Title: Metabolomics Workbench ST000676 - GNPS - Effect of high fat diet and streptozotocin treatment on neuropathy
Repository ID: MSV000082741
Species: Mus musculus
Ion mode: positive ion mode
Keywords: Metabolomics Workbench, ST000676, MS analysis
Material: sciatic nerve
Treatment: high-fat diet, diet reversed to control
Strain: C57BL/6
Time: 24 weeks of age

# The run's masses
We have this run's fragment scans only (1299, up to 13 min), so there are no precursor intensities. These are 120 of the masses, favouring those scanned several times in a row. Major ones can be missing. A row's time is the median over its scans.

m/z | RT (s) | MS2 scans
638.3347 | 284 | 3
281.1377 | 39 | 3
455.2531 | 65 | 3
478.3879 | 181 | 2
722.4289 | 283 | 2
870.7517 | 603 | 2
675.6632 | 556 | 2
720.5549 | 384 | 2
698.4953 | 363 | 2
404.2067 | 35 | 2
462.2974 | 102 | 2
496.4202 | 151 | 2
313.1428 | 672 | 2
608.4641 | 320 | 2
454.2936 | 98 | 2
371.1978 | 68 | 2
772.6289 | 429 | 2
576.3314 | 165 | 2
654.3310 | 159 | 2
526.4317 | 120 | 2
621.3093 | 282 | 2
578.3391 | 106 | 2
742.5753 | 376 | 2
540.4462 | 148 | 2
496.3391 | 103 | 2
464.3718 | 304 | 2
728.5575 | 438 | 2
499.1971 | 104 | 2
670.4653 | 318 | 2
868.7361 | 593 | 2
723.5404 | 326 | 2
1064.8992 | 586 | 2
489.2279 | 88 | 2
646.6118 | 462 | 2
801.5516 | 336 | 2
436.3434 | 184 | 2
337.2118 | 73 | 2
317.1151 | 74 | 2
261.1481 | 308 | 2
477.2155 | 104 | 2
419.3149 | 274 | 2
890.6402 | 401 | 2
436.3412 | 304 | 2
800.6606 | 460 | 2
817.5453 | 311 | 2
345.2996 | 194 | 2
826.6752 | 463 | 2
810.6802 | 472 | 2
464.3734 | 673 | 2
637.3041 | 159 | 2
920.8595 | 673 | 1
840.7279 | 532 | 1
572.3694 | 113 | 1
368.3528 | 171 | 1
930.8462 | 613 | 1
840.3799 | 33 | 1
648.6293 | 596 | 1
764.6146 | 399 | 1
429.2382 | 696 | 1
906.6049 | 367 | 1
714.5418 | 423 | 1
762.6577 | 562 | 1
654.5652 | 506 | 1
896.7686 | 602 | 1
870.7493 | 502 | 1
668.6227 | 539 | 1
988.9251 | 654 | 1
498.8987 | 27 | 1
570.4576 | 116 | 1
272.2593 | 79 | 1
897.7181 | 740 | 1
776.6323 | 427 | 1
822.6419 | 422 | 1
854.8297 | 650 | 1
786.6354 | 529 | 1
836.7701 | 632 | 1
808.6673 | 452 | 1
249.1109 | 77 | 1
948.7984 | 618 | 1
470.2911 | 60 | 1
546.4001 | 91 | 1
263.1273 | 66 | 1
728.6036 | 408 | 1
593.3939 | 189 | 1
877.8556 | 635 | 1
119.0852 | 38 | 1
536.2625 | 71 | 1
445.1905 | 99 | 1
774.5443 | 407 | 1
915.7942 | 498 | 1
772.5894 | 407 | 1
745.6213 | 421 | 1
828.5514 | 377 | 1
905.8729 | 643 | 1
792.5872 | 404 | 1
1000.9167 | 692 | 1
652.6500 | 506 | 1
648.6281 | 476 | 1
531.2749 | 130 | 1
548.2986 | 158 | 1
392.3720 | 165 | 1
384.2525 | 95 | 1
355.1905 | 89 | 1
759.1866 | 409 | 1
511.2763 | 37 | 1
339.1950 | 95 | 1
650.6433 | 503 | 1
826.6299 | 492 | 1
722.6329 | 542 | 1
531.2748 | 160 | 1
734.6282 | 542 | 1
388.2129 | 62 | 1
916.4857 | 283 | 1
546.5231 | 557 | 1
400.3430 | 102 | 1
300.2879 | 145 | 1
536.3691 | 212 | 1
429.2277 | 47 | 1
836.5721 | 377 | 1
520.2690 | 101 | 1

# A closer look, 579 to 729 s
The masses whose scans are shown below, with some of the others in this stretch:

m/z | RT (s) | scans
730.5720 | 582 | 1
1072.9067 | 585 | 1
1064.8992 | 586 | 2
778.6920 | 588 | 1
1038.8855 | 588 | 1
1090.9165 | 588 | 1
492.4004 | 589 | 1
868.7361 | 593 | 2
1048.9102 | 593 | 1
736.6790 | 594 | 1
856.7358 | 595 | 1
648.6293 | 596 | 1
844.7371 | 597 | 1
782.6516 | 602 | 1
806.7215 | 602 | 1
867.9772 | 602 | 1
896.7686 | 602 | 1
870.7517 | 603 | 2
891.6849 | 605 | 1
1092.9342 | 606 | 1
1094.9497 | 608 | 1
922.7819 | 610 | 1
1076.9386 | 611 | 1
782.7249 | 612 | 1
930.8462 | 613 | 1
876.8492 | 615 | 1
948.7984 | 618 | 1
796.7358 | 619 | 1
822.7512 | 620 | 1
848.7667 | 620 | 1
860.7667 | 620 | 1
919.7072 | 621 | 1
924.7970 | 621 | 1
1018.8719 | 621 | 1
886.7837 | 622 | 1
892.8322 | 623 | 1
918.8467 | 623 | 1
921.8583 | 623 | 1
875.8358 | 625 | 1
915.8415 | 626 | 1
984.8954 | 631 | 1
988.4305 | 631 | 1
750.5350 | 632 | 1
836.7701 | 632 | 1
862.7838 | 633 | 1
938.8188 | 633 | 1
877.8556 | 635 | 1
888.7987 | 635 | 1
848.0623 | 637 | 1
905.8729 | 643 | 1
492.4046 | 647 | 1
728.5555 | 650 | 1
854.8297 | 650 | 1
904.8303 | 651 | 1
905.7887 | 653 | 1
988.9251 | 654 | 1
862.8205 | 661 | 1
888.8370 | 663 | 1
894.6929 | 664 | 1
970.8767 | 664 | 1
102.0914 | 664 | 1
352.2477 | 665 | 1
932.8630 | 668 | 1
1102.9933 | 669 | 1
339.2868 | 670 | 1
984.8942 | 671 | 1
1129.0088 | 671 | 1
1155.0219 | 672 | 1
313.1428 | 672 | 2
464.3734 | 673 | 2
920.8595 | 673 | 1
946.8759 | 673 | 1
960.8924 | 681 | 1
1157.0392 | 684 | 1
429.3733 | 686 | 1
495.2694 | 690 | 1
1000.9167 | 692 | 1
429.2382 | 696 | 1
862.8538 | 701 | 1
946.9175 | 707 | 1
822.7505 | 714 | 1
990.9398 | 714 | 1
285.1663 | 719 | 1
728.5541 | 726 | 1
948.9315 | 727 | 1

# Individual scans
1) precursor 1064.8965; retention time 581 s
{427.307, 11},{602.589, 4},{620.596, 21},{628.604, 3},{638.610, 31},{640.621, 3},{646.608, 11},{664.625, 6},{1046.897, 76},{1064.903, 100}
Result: Likely formula C64H121NO10 ([M+H]+, ion C64H122NO10+). (p = 0.85). Class: Sphingolipids. This scan alone may not settle the call.
Assigned peaks:
- 602.589 = C40H76NO2+
- 620.596 = C40H78NO3+
- 628.604 = C42H78NO2+
- 638.610 = C40H80NO4+
- 664.625 = C42H82NO4+
- 1046.897 = C64H120NO9+
- 1064.903 = precursor
Possible structures for C64H121NO10 [M+H]+ (probability):
- CCCCCCC=CCCCCCCCCCC(=O)OC1C(OCC(NC(=O)C(O)CCCCCCCCCCCCCCCCCCCC)C(O)C=CCCCCCCCCCCCCC)OC(CO)C(O)C1O 0.24
- none of these 0.76

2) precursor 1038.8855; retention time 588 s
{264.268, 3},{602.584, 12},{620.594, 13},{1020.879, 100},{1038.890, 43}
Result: Likely formula C62H119NO10 ([M+H]+, ion C62H120NO10+). (p = 0.98). Class: Sphingolipids.
Assigned peaks:
- 602.584 = C40H76NO2+
- 620.594 = C40H78NO3+
- 1020.879 = C62H118NO9+
- 1038.890 = precursor

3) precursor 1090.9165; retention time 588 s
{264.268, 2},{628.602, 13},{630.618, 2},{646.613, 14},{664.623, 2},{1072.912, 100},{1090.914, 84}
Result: Tentatively CCCCCCC=CCCCCCCCCCC(=O)OC1C(OCC(NC(=O)C(O)CCCCCCCCCCCCCCC=CCCCCCCCC)C(O)C=CCCCCCCCCCCC)OC(CO)C(O)C1O or a related isomer (C66H123NO10, [M+H]+). (p = 0.53). Class: Sphingolipids.
Assigned peaks:
- 628.602 = C42H78NO2+
- 646.613 = C42H80NO3+
- 1072.912 = C66H122NO9+
- 1090.914 = precursor

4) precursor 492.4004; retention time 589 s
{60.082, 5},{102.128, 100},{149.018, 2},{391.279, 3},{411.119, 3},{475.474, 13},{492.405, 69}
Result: Ion formula probably C30H54NO4+. This scan alone may not settle the call. (p = 0.66).
Assigned peaks:
- 102.128 = C6H16N+
- 492.405 = precursor

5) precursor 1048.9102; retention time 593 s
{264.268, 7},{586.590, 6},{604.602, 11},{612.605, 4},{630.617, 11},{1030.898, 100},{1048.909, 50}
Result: Ion formula probably C64H122NO9+. (p = 0.89). Class: Sphingolipids.
Assigned peaks:
- 264.268 = C18H34N+
- 586.590 = C40H76NO+
- 604.602 = C40H78NO2+
- 612.605 = C42H78NO+
- 630.617 = C42H80NO2+
- 1030.898 = C64H120NO8+
- 1048.909 = precursor

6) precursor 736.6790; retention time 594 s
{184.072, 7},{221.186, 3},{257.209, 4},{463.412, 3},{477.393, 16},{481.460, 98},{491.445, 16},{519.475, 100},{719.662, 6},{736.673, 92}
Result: Candidate ion formulas, none certain: C46H90NO5+, score 0.82. Top candidate: [M+NH4]+ of C46H86O5. If C46H90NO5+: fragment formulas: 519.475 C34H63O3+, 491.445 C32H59O3+, 481.460 C31H61O3+, 257.209 C15H29O3+.

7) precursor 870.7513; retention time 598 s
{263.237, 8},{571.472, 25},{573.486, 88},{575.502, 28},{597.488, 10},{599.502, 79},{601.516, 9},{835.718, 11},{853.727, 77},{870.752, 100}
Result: triacylglycerol; TG 52:5; C55H96O6; [M+NH4]+. Only the total of carbons and double bonds is known.
Assigned peaks:
- 263.237 = C18H31O+
- 571.472 = C37H63O4+
- 573.486 = C37H65O4+
- 575.502 = C37H67O4+
- 597.488 = C39H65O4+
- 599.502 = C39H67O4+
- 601.516 = C39H69O4+
- 835.718 = C55H95O5+
- 853.727 = C55H97O6+
- 870.752 = precursor

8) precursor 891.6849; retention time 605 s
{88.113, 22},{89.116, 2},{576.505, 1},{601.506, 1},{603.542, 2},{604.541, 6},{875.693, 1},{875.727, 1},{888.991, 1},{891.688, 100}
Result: Elutes with scan 7, and the two masses fit one molecule, C55H96O6, as [M+NH4]+ there and [M+K]+ here. So this ion is probably C55H96KO6+.

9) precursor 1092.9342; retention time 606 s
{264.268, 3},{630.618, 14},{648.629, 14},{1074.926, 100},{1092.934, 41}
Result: Likely formula C66H125NO10 ([M+H]+, ion C66H126NO10+). (p = 0.99). Class: Sphingolipids.
Assigned peaks:
- 630.618 = C42H80NO2+
- 648.629 = C42H82NO3+
- 1074.926 = C66H124NO9+
- 1092.934 = precursor
Possible structures for C66H125NO10 [M+H]+ (probability):
- CCCCCCC=CCCCCCCCCCC(=O)OC1C(OCC(NC(=O)C(O)CCCCCCCCCCCCCCCCCCCCCC)C(O)C=CCCCCCCCCCCCCC)OC(CO)C(O)C1O 0.15
- none of these 0.85

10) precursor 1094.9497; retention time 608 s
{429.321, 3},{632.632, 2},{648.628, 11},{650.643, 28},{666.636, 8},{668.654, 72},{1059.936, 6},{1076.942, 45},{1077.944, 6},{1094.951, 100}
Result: Tentatively CCCCCCCCCCCCCC=CC(O)C(COC1OC(CO)C(O)C(O)C1OC(=O)CCCCCCCCCCCCC)NC(=O)C(O)CCCCCCCCCCCCCCCCCCCCCCCCCC or a related isomer (C66H127NO10, [M+H]+). (p = 0.51). Class: Sphingolipids. This scan alone may not settle the call.
Assigned peaks:
- 429.321 = C24H45O6+
- 648.628 = C42H82NO3+
- 650.643 = C42H84NO3+
- 666.636 = C42H84NO4+
- 668.654 = C42H86NO4+
- 1076.942 = C66H126NO9+
- 1094.951 = precursor

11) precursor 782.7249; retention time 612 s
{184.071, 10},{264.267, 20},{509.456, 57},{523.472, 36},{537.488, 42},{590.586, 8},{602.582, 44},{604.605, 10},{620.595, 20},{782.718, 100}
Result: Composition C48H96NO6+; not identified further. (p = 1.00). Class: Glycerolipids.
Assigned peaks:
- 264.267 = C18H34N+
- 509.456 = C32H61O4+
- 523.472 = C33H63O4+
- 537.488 = C34H65O4+
- 590.586 = C39H76NO2+
- 604.605 = C40H78NO2+
- 620.595 = C40H78NO3+
- 782.718 = precursor

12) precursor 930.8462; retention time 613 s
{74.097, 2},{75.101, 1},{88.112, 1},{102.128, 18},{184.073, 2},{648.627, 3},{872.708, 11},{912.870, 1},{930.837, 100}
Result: Small ions: 102.128 C6H16N+, 88.112 C5H14N+.

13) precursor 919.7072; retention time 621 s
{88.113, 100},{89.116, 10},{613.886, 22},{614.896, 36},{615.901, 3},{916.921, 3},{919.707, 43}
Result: Ion formula probably C57H100KO6+. Another ion of the same compound would help confirm this.

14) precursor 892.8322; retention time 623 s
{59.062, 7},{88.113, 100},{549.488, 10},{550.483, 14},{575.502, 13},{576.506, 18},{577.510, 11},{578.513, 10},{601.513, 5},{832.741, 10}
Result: Ion formula probably C56H110NO6+. (p = 0.70).
Assigned peaks:
- 549.488 = C35H65O4+
- 550.483 = C34H64NO4+
- 578.513 = C36H68NO4+

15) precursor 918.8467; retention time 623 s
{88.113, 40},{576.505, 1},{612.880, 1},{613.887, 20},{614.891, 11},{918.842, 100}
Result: Ion formula probably C58H112NO6+. This scan alone may not settle the call.

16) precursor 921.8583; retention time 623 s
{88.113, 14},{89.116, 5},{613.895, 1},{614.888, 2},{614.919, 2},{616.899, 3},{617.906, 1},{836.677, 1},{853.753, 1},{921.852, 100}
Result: Ion formula probably C57H113N2O6+. Another ion of the same compound would help confirm this.

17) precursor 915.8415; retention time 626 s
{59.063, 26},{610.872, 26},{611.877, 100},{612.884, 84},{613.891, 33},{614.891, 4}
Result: Ion formula probably C59H111O6+. Another ion of the same compound would help confirm this.

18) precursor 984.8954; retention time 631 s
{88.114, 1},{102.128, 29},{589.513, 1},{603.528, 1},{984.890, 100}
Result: Ion formula probably C63H118NO6+. (p = 0.87) Class: Glycerolipids.

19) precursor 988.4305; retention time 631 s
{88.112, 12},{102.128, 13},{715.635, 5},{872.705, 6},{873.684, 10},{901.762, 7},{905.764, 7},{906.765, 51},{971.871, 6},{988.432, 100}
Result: Small ions: 102.128 C6H16N+, 88.112 C5H14N+.

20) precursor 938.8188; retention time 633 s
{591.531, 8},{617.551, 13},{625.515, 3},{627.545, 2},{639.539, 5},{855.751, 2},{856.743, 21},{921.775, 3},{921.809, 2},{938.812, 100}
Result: Composition C60H108NO6+; not identified further. (p = 0.99). Class: Glycerolipids.
Assigned peaks:
- 591.531 = C38H71O4+
- 617.551 = C40H73O4+
- 625.515 = C41H69O4+
- 938.812 = precursor

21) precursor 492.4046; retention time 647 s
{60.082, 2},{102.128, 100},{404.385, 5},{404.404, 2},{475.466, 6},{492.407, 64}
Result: Ion formula probably C30H54NO4+. (p = 0.74).
Assigned peaks:
- 102.128 = C6H16N+
- 492.407 = precursor

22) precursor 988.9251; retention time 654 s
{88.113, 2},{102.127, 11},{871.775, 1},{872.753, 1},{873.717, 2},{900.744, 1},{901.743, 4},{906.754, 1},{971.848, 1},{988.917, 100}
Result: Small ions: 102.127 C6H16N+, 88.113 C5H14N+.

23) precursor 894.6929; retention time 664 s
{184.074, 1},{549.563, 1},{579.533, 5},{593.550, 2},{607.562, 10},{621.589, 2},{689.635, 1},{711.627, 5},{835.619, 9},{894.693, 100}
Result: Likely the lipid PC 42:1 (C50H98NO8P, [M+Na]+). (p = 0.72).
Assigned peaks:
- 549.563 = C37H73O2+
- 835.619 = C47H89NaO8P+
- 894.693 = precursor

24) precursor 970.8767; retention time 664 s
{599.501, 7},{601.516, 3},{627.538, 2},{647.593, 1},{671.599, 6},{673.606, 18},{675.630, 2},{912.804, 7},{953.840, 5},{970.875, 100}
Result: Composition C62H116NO6+; not identified further. (p = 0.99). Class: Glycerolipids.
Assigned peaks:
- 599.501 = C39H67O4+
- 601.516 = C39H69O4+
- 647.593 = C42H79O4+
- 671.599 = C44H79O4+
- 675.630 = C44H83O4+
- 912.804 = C58H106NO6+
- 970.875 = precursor

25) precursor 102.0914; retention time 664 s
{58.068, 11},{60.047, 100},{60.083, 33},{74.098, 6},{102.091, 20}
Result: Ion formula probably C5H12NO+. Much of the strong signal is not assigned to this ion.

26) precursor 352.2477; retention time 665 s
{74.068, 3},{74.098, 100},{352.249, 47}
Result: Composition C20H34NO4+; not identified further. This scan alone may not settle the call.

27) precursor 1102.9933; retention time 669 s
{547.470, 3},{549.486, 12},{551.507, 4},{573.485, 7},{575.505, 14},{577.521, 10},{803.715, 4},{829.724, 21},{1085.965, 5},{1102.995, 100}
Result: Ion formula probably C69H132NO8+.

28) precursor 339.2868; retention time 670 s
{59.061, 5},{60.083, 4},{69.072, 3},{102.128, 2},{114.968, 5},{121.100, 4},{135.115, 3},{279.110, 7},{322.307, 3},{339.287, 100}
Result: Ion formula probably C21H39O3+. May be an in-source fragment.

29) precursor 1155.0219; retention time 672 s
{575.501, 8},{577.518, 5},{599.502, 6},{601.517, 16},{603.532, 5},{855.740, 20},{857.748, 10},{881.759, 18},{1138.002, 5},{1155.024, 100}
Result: Composition C73H136NO8+; not identified further. (p = 0.99). Class: Glycerolipids.
Assigned peaks:
- 855.740 = C55H99O6+
- 857.748 = C54H99NO6+•
- 881.759 = C57H101O6+
- 1138.002 = C73H133O8+
- 1155.024 = precursor

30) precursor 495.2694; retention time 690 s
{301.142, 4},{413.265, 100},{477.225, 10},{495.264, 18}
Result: Candidate ion formulas, none certain: C23H44O9P+, score 0.14; C25H39N2O8+, score 0.08.

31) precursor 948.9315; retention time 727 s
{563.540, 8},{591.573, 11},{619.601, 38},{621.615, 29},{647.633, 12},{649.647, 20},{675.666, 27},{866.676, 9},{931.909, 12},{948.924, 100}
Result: Ion formula probably C61H122NO5+.
Assigned peaks:
- 563.540 = C37H71O3+
- 591.573 = C39H75O3+
- 619.601 = C41H79O3+
- 621.615 = C41H81O3+
- 647.633 = C43H83O3+
- 649.647 = C43H85O3+
- 675.666 = C45H87O3+
- 931.909 = C61H119O5+
- 948.924 = precursor

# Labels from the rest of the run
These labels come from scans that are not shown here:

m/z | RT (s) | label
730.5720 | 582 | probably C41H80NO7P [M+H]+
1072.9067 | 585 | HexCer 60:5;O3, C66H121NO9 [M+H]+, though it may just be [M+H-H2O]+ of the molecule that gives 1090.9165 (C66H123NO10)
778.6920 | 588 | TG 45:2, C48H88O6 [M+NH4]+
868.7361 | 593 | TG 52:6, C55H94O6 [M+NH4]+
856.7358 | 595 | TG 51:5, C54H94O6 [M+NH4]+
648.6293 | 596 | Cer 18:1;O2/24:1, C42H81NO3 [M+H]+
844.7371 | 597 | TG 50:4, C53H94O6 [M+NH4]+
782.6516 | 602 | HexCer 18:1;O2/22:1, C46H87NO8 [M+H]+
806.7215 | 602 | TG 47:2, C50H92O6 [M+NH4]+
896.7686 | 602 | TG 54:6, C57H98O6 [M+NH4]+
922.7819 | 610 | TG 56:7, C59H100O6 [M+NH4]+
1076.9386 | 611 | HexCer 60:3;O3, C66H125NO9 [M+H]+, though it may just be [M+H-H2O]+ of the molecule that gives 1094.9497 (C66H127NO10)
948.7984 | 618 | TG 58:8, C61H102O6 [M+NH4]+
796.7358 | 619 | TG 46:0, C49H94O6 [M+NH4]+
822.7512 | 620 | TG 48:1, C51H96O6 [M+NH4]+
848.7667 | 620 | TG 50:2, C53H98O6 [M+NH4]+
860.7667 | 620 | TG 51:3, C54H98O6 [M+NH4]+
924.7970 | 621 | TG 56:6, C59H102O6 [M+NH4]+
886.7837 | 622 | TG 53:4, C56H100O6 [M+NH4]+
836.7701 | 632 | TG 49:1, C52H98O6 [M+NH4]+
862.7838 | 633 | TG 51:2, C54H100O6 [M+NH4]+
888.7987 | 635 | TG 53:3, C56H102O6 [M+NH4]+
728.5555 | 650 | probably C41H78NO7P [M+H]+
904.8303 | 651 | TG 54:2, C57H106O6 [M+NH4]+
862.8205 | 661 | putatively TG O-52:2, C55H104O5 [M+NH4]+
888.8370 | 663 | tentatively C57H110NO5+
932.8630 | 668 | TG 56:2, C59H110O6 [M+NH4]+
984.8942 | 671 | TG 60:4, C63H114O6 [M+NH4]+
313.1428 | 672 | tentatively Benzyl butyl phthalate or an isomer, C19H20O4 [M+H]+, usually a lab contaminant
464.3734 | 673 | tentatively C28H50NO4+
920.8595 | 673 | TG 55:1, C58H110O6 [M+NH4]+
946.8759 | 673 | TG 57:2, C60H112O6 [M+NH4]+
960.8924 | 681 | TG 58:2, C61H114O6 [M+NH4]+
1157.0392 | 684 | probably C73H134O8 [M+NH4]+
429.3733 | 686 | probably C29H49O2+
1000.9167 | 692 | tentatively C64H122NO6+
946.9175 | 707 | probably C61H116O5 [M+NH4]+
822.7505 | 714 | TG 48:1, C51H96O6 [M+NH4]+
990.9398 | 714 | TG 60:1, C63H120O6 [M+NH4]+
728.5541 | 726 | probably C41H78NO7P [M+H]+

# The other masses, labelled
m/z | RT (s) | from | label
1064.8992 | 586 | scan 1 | probably C64H121NO10 [M+H]+
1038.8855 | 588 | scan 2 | probably C62H119NO10 [M+H]+
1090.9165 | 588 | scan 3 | tentatively CCCCCCC=CCCCCCCCCCC(=O)OC1C(OCC(NC(=O)C(O)CCCCCCCCCCCCCCC=CCCCCCCCC)C(O)C=CCCCCCCCCCCC)OC(CO)C(O)C1O or an isomer, C66H123NO10 [M+H]+
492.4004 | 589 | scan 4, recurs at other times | tentatively C30H54NO4+ (perhaps background, or a peak's tail)
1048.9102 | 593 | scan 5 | tentatively C64H122NO9+
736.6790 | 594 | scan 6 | not assigned
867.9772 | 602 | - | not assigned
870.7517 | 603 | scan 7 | TG 52:5, C55H96O6 [M+NH4]+
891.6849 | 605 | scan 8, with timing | probably [M+K]+ of the molecule that gives 870.7517 (TG 52:5)
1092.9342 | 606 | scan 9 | probably C66H125NO10 [M+H]+
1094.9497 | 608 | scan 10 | tentatively CCCCCCCCCCCCCC=CC(O)C(COC1OC(CO)C(O)C(O)C1OC(=O)CCCCCCCCCCCCC)NC(=O)C(O)CCCCCCCCCCCCCCCCCCCCCCCCCC or an isomer, C66H127NO10 [M+H]+
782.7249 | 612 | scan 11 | C48H96NO6+
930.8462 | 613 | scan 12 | not assigned
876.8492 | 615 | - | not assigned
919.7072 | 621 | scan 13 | tentatively C57H100KO6+
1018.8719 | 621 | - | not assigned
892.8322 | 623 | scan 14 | tentatively C56H110NO6+
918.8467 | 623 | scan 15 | tentatively C58H112NO6+
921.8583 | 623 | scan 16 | tentatively C57H113N2O6+
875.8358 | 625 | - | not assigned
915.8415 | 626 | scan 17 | tentatively C59H111O6+
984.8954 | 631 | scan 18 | tentatively C63H118NO6+
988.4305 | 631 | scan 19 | not assigned
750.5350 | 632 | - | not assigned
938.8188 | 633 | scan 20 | C60H108NO6+
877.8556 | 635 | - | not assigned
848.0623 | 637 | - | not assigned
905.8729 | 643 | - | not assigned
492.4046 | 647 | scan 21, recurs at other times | tentatively C30H54NO4+ (perhaps background, or a peak's tail)
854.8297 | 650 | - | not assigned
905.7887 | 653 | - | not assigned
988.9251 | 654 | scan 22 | not assigned
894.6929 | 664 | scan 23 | likely PC 42:1, C50H98NO8P [M+Na]+
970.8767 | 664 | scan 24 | C62H116NO6+
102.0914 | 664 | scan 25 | tentatively C5H12NO+ (the spectrum may be mixed)
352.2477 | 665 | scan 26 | probably C20H34NO4+
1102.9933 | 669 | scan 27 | tentatively C69H132NO8+
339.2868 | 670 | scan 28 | tentatively C21H39O3+
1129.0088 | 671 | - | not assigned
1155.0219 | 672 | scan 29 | C73H136NO8+
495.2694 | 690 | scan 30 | not assigned
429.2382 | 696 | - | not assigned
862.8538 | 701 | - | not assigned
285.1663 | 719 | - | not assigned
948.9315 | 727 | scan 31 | tentatively C61H122NO5+

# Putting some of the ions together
- At 603 s, 2 masses probably come from one molecule, TG 52:5 (C55H96O6): 870.7517 [M+NH4]+ and 891.6849 [M+K]+.